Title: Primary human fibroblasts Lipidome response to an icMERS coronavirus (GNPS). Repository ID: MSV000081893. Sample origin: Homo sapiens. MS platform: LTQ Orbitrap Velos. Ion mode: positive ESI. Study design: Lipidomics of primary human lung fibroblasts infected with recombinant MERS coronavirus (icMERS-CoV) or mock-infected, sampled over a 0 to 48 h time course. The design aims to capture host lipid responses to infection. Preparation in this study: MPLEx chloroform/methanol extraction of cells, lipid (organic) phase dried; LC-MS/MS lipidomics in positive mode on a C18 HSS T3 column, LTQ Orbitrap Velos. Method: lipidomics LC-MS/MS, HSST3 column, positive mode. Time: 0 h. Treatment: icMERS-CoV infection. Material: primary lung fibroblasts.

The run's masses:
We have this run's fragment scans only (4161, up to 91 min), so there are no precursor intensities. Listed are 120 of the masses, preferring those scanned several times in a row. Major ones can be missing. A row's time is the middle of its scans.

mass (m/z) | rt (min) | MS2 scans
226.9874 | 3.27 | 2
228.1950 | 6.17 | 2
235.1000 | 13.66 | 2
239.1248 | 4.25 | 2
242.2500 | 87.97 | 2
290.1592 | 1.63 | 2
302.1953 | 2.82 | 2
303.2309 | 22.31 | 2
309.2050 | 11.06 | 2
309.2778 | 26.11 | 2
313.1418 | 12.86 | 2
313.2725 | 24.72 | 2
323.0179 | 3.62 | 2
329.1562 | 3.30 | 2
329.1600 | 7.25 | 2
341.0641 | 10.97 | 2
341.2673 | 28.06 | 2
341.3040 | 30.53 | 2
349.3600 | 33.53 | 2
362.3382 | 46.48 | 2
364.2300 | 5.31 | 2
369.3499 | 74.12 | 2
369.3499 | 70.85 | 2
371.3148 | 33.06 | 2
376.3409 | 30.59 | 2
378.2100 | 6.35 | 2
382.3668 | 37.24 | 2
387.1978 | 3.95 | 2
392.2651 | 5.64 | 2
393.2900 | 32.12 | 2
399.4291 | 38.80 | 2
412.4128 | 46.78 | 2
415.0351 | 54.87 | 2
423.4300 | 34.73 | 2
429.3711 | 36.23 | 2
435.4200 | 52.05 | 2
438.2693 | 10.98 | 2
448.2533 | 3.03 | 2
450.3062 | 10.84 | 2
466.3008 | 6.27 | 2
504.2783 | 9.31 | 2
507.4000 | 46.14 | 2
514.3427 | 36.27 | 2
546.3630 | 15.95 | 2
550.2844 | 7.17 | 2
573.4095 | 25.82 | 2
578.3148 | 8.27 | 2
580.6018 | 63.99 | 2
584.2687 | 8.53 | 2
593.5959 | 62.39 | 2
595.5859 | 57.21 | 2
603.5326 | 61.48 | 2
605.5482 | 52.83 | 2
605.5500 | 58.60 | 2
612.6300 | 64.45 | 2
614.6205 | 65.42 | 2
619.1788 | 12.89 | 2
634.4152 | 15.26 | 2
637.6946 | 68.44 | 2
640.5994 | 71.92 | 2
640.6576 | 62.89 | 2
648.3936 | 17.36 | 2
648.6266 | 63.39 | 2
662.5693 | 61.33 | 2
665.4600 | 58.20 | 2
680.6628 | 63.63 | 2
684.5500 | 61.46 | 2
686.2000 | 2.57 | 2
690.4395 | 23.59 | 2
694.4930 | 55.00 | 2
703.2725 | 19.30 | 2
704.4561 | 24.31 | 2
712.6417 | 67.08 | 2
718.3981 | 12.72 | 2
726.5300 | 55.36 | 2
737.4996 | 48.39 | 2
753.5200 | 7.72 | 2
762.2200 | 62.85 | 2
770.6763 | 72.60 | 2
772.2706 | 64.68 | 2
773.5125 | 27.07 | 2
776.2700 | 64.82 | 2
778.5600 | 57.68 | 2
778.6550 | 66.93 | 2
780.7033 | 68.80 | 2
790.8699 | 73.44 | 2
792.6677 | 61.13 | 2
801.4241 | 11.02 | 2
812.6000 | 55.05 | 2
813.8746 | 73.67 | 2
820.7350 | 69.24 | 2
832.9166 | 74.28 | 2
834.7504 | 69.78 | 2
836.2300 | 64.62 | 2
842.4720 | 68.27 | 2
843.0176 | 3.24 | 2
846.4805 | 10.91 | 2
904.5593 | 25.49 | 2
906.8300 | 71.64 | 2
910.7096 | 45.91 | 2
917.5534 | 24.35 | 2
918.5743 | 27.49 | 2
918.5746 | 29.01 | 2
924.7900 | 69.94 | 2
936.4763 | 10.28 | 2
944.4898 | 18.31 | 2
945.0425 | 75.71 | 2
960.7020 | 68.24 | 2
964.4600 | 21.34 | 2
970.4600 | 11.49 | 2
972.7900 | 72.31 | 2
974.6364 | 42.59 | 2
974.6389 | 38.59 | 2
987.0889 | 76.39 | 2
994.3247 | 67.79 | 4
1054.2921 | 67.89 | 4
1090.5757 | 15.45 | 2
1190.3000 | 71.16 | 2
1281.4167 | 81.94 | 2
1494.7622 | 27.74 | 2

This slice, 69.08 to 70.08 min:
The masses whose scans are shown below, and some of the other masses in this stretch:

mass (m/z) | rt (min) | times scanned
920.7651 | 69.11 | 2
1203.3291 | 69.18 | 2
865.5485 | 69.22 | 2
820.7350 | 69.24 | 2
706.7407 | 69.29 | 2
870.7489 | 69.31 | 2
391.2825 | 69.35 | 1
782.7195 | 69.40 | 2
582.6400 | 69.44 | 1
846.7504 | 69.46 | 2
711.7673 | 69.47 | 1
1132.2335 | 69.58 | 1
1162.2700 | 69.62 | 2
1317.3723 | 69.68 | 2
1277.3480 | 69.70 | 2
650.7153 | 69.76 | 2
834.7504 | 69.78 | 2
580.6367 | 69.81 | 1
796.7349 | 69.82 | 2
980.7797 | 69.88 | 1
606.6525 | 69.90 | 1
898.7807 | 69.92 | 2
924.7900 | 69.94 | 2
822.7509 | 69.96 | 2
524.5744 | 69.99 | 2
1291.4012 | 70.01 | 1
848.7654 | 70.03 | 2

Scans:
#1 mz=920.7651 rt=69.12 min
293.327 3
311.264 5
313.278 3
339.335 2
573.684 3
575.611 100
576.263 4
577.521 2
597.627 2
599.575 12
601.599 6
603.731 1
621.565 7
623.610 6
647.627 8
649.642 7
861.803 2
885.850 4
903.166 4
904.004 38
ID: Best ion formula, uncertain: C59H102NO6+.
Peak formulas, by exact mass: 575.611 C40H79O+ | 599.575 C41H75O2+ | 623.610 C44H79O+

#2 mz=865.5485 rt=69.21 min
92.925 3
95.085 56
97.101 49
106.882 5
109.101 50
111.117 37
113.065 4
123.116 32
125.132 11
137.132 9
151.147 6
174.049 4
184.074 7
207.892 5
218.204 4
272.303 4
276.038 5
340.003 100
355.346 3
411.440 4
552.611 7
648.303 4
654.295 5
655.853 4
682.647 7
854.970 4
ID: Low-mass fragments fit 137.132 C10H17+, 125.132 C9H17+, 123.116 C9H15+, 111.117 C8H15+, 109.101 C8H13+, 97.101 C7H13+, 95.085 C7H11+. No confident formula. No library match.

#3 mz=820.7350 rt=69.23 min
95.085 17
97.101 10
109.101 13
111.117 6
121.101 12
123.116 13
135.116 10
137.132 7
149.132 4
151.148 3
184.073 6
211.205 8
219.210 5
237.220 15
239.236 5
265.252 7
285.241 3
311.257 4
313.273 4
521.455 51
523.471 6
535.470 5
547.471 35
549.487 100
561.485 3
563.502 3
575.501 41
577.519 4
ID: Level 3: TG 48:2 | C51H94O6 | [M+NH4]+.
Peak formulas, by exact mass: 95.085 C7H11+ | 97.101 C7H13+ | 109.101 C8H13+ | 111.117 C8H15+ | 121.101 C9H13+ | 123.116 C9H15+ | 135.116 C10H15+ | 137.132 C10H17+ | 149.132 C11H17+ | 211.205 C14H27O+ | 219.210 C16H27+ | 237.220 C16H29O+ | 239.236 C16H31O+ | 265.252 C18H33O+ | 311.257 C19H35O3+ | 521.455 C33H61O4+ | 523.471 C33H63O4+ | 535.470 C34H63O4+ | 547.471 C35H63O4+ | 549.487 C35H65O4+ | 575.501 C37H67O4+

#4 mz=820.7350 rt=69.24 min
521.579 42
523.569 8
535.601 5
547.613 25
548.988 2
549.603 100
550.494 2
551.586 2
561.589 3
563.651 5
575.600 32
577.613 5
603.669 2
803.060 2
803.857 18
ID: The ion is C51H98NO6+. A better scan would help confirm this.

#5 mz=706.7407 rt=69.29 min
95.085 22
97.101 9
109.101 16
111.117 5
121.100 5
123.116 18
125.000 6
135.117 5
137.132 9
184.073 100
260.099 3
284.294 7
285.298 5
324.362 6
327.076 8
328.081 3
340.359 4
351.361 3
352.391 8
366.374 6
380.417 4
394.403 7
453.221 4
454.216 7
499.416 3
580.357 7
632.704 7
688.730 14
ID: Mass differences fit H2O to 688.730. Low-mass fragments fit 137.132 C10H17+, 135.117 C10H15+, 123.116 C9H15+, 109.101 C8H13+, 97.101 C7H13+, 95.085 C7H11+. No confident formula. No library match.

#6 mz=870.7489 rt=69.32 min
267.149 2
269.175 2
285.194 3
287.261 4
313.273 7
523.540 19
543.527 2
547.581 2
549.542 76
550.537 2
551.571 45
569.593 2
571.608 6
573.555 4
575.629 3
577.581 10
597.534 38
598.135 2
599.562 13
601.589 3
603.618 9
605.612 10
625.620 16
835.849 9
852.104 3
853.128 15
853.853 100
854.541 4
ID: Best ion formula, uncertain: C55H100NO6+.

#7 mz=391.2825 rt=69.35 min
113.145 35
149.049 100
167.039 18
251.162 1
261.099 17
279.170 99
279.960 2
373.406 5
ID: Best ion formula, uncertain: C24H39O4+. A better scan would help confirm this. Much of the strong signal is not assigned to this ion.

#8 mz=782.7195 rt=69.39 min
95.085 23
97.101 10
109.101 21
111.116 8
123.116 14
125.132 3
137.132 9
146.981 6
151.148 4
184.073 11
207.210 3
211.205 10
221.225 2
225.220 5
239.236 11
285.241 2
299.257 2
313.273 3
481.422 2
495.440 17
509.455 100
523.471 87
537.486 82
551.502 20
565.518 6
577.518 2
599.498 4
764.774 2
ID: Level 3: TG 45:0 | C48H92O6 | [M+NH4]+.
Peak formulas, by exact mass: 95.085 C7H11+ | 97.101 C7H13+ | 109.101 C8H13+ | 111.116 C8H15+ | 123.116 C9H15+ | 137.132 C10H17+ | 151.148 C11H19+ | 211.205 C14H27O+ | 225.220 C15H29O+ | 239.236 C16H31O+ | 495.440 C31H59O4+ | 509.455 C32H61O4+ | 523.471 C33H63O4+ | 537.486 C34H65O4+ | 551.502 C35H67O4+ | 565.518 C36H69O4+

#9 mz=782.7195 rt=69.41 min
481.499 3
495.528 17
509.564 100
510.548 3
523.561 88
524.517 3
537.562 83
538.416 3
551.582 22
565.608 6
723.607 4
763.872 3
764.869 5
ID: Best ion formula, uncertain: C48H96NO6+.
Peak formulas, by exact mass: 509.564 C35H73O+ | 537.562 C36H73O2+

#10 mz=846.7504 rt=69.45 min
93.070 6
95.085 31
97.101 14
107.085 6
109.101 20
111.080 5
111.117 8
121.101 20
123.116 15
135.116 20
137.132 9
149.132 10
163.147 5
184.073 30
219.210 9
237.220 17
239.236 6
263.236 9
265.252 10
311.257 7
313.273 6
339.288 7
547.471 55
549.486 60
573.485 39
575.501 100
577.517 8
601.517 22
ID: [M+NH4]+ of TG 50:3, C53H96O6 (rule-based lipid annotation).
Peak formulas, by exact mass: 93.070 C7H9+ | 95.085 C7H11+ | 97.101 C7H13+ | 107.085 C8H11+ | 109.101 C8H13+ | 111.080 C7H11O+ | 111.117 C8H15+ | 121.101 C9H13+ | 123.116 C9H15+ | 135.116 C10H15+ | 137.132 C10H17+ | 149.132 C11H17+ | 163.147 C12H19+ | 219.210 C16H27+ | 237.220 C16H29O+ | 239.236 C16H31O+ | 263.236 C18H31O+ | 265.252 C18H33O+ | 311.257 C19H35O3+ | 313.273 C19H37O3+ | 339.288 C21H39O3+ | 547.471 C35H63O4+ | 549.486 C35H65O4+ | 573.485 C37H65O4+ | 575.501 C37H67O4+ | 577.517 C37H69O4+ | 601.517 C39H69O4+

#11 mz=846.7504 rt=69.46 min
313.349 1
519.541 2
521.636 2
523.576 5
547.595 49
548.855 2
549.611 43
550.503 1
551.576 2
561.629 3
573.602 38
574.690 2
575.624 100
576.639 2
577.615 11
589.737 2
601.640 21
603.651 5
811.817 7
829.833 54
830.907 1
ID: The ion is C53H100NO6+. A better scan would help confirm this.

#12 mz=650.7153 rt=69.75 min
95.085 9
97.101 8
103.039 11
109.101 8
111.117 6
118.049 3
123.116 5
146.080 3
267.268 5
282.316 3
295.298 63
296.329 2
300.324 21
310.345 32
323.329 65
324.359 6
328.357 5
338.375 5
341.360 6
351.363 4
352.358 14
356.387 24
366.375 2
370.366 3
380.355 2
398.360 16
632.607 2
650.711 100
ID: Ranked ion formulas (unconfirmed): C44H92NO+ 0.58. Under C44H92NO+: fragment formulas: 356.387 C23H50NO+, 328.357 C21H46NO+, 323.329 C22H43O+, 310.345 C21H44N+, 300.324 C19H42NO+, 295.298 C20H39O+, 282.316 C19H40N+, 267.268 C18H35O+, 123.116 C9H15+, 111.117 C8H15+, 109.101 C8H13+, 97.101 C7H13+, 95.085 C7H11+. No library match.

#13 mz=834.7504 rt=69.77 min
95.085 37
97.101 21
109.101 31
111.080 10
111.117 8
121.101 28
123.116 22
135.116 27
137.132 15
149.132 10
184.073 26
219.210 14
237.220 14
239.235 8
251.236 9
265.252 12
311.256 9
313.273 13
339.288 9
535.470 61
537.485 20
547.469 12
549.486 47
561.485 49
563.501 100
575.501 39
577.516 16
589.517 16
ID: Lipid: TG 49:2 (C52H96O6, [M+NH4]+).
Peak formulas, by exact mass: 95.085 C7H11+ | 97.101 C7H13+ | 109.101 C8H13+ | 111.080 C7H11O+ | 111.117 C8H15+ | 121.101 C9H13+ | 123.116 C9H15+ | 135.116 C10H15+ | 137.132 C10H17+ | 149.132 C11H17+ | 219.210 C16H27+ | 237.220 C16H29O+ | 239.235 C16H31O+ | 251.236 C17H31O+ | 265.252 C18H33O+ | 311.256 C19H35O3+ | 313.273 C19H37O3+ | 339.288 C21H39O3+ | 535.470 C34H63O4+ | 537.485 C34H65O4+ | 547.469 C35H63O4+ | 549.486 C35H65O4+ | 561.485 C36H65O4+ | 563.501 C36H67O4+ | 575.501 C37H67O4+ | 577.516 C37H69O4+ | 589.517 C38H69O4+

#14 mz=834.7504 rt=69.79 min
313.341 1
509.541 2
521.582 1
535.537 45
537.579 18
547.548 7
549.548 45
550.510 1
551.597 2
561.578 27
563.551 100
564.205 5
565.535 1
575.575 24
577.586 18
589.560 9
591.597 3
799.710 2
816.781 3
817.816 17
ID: The ion is C52H100NO6+. A better scan would help confirm this.

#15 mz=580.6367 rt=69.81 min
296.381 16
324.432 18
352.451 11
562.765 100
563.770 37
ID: Likely inorganic or metal-containing ion. A better scan would help confirm this. Estimated probability 0.78.

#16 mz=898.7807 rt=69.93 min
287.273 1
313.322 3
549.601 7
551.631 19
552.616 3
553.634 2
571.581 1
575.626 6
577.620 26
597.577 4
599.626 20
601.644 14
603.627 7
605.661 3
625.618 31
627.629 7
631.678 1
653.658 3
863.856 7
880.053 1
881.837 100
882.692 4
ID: Best ion formula, uncertain: C57H104NO6+.

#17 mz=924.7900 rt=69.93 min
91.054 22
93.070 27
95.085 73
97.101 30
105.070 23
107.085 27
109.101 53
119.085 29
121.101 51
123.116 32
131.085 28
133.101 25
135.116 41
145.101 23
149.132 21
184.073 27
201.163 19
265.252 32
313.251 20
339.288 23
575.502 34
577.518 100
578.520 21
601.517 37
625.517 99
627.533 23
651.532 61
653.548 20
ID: Ion C59H106NO6+, likely [M+NH4]+ of C59H102O6; structure open. Estimated probability 0.99.
Peak formulas, by exact mass: 91.054 C7H7+ | 93.070 C7H9+ | 95.085 C7H11+ | 97.101 C7H13+ | 105.070 C8H9+ | 107.085 C8H11+ | 109.101 C8H13+ | 119.085 C9H11+ | 121.101 C9H13+ | 123.116 C9H15+ | 131.085 C10H11+ | 133.101 C10H13+ | 135.116 C10H15+ | 145.101 C11H13+ | 149.132 C11H17+ | 201.163 C15H21+ | 265.252 C18H33O+ | 313.251 C22H33O+ | 339.288 C21H39O3+ | 575.502 C37H67O4+ | 577.518 C37H69O4+ | 601.517 C39H69O4+ | 625.517 C41H69O4+ | 627.533 C41H71O4+ | 651.532 C43H71O4+ | 653.548 C43H73O4+

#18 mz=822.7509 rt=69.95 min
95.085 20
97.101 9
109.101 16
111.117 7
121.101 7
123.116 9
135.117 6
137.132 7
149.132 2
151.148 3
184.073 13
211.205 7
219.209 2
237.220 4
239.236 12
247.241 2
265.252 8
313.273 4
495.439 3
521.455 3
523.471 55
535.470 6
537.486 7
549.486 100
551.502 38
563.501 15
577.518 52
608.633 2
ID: Lipid: TG 48:1 (C51H96O6, [M+NH4]+).
Peak formulas, by exact mass: 95.085 C7H11+ | 97.101 C7H13+ | 109.101 C8H13+ | 111.117 C8H15+ | 121.101 C9H13+ | 123.116 C9H15+ | 135.117 C10H15+ | 137.132 C10H17+ | 211.205 C14H27O+ | 237.220 C16H29O+ | 239.236 C16H31O+ | 265.252 C18H33O+ | 313.273 C19H37O3+ | 523.471 C33H63O4+ | 535.470 C34H63O4+ | 537.486 C34H65O4+ | 549.486 C35H65O4+ | 551.502 C35H67O4+ | 563.501 C36H67O4+ | 577.518 C37H69O4+

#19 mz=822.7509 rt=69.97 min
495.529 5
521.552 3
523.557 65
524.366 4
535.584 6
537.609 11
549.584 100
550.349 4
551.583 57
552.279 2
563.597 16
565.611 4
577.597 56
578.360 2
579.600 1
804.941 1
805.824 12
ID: The ion is C51H100NO6+. A better scan would help confirm this.

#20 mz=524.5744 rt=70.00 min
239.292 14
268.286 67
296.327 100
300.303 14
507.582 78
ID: Best ion formula, uncertain: C35H74NO+.

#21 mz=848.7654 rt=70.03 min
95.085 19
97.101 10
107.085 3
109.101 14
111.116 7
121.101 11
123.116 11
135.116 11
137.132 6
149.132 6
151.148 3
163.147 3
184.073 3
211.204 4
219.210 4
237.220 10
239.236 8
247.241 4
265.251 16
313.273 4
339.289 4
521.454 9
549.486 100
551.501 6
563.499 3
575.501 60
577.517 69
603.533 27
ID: [M+NH4]+ of TG 50:2, C53H98O6 (rule-based lipid annotation).
Peak formulas, by exact mass: 95.085 C7H11+ | 97.101 C7H13+ | 109.101 C8H13+ | 111.116 C8H15+ | 121.101 C9H13+ | 123.116 C9H15+ | 135.116 C10H15+ | 137.132 C10H17+ | 149.132 C11H17+ | 237.220 C16H29O+ | 239.236 C16H31O+ | 247.241 C18H31+ | 265.251 C18H33O+ | 521.454 C33H61O4+ | 549.486 C35H65O4+ | 551.501 C35H67O4+ | 575.501 C37H67O4+ | 577.517 C37H69O4+ | 603.533 C39H71O4+

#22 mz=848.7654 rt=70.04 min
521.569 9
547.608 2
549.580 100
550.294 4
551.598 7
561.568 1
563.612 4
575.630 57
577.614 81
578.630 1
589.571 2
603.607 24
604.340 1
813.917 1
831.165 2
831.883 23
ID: The ion is C53H102NO6+. A better scan would help confirm this. Estimated probability 0.98.
Peak formulas, by exact mass: 563.612 C39H79O+ | 603.607 C41H79O2+

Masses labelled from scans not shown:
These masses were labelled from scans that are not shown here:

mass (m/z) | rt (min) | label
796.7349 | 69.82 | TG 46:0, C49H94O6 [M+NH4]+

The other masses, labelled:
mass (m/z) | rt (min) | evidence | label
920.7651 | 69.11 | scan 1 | tentatively C59H102NO6+
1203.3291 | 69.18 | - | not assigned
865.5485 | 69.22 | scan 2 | not assigned
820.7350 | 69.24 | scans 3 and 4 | TG 48:2, C51H94O6 [M+NH4]+
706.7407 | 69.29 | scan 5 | not assigned
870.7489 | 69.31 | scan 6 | tentatively C55H100NO6+
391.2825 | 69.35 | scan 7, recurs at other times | tentatively C24H39O4+ (the spectrum may be mixed) (perhaps background, or a peak's tail)
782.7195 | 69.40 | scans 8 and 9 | TG 45:0, C48H92O6 [M+NH4]+
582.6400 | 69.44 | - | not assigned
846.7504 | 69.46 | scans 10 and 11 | TG 50:3, C53H96O6 [M+NH4]+
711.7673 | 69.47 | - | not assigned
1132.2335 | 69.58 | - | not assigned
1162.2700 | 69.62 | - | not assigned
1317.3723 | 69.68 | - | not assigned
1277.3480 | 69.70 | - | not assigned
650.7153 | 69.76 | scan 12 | not assigned
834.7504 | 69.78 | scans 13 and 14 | TG 49:2, C52H96O6 [M+NH4]+
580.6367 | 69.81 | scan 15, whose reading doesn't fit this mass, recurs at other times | not assigned (perhaps background, or a peak's tail)
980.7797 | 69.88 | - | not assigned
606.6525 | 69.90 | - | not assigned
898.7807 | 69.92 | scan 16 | tentatively C57H104NO6+
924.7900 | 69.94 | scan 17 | probably C59H102O6 [M+NH4]+
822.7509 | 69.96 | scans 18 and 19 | TG 48:1, C51H96O6 [M+NH4]+
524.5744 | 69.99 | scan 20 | tentatively C35H74NO+
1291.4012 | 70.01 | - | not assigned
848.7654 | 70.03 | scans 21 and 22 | TG 50:2, C53H98O6 [M+NH4]+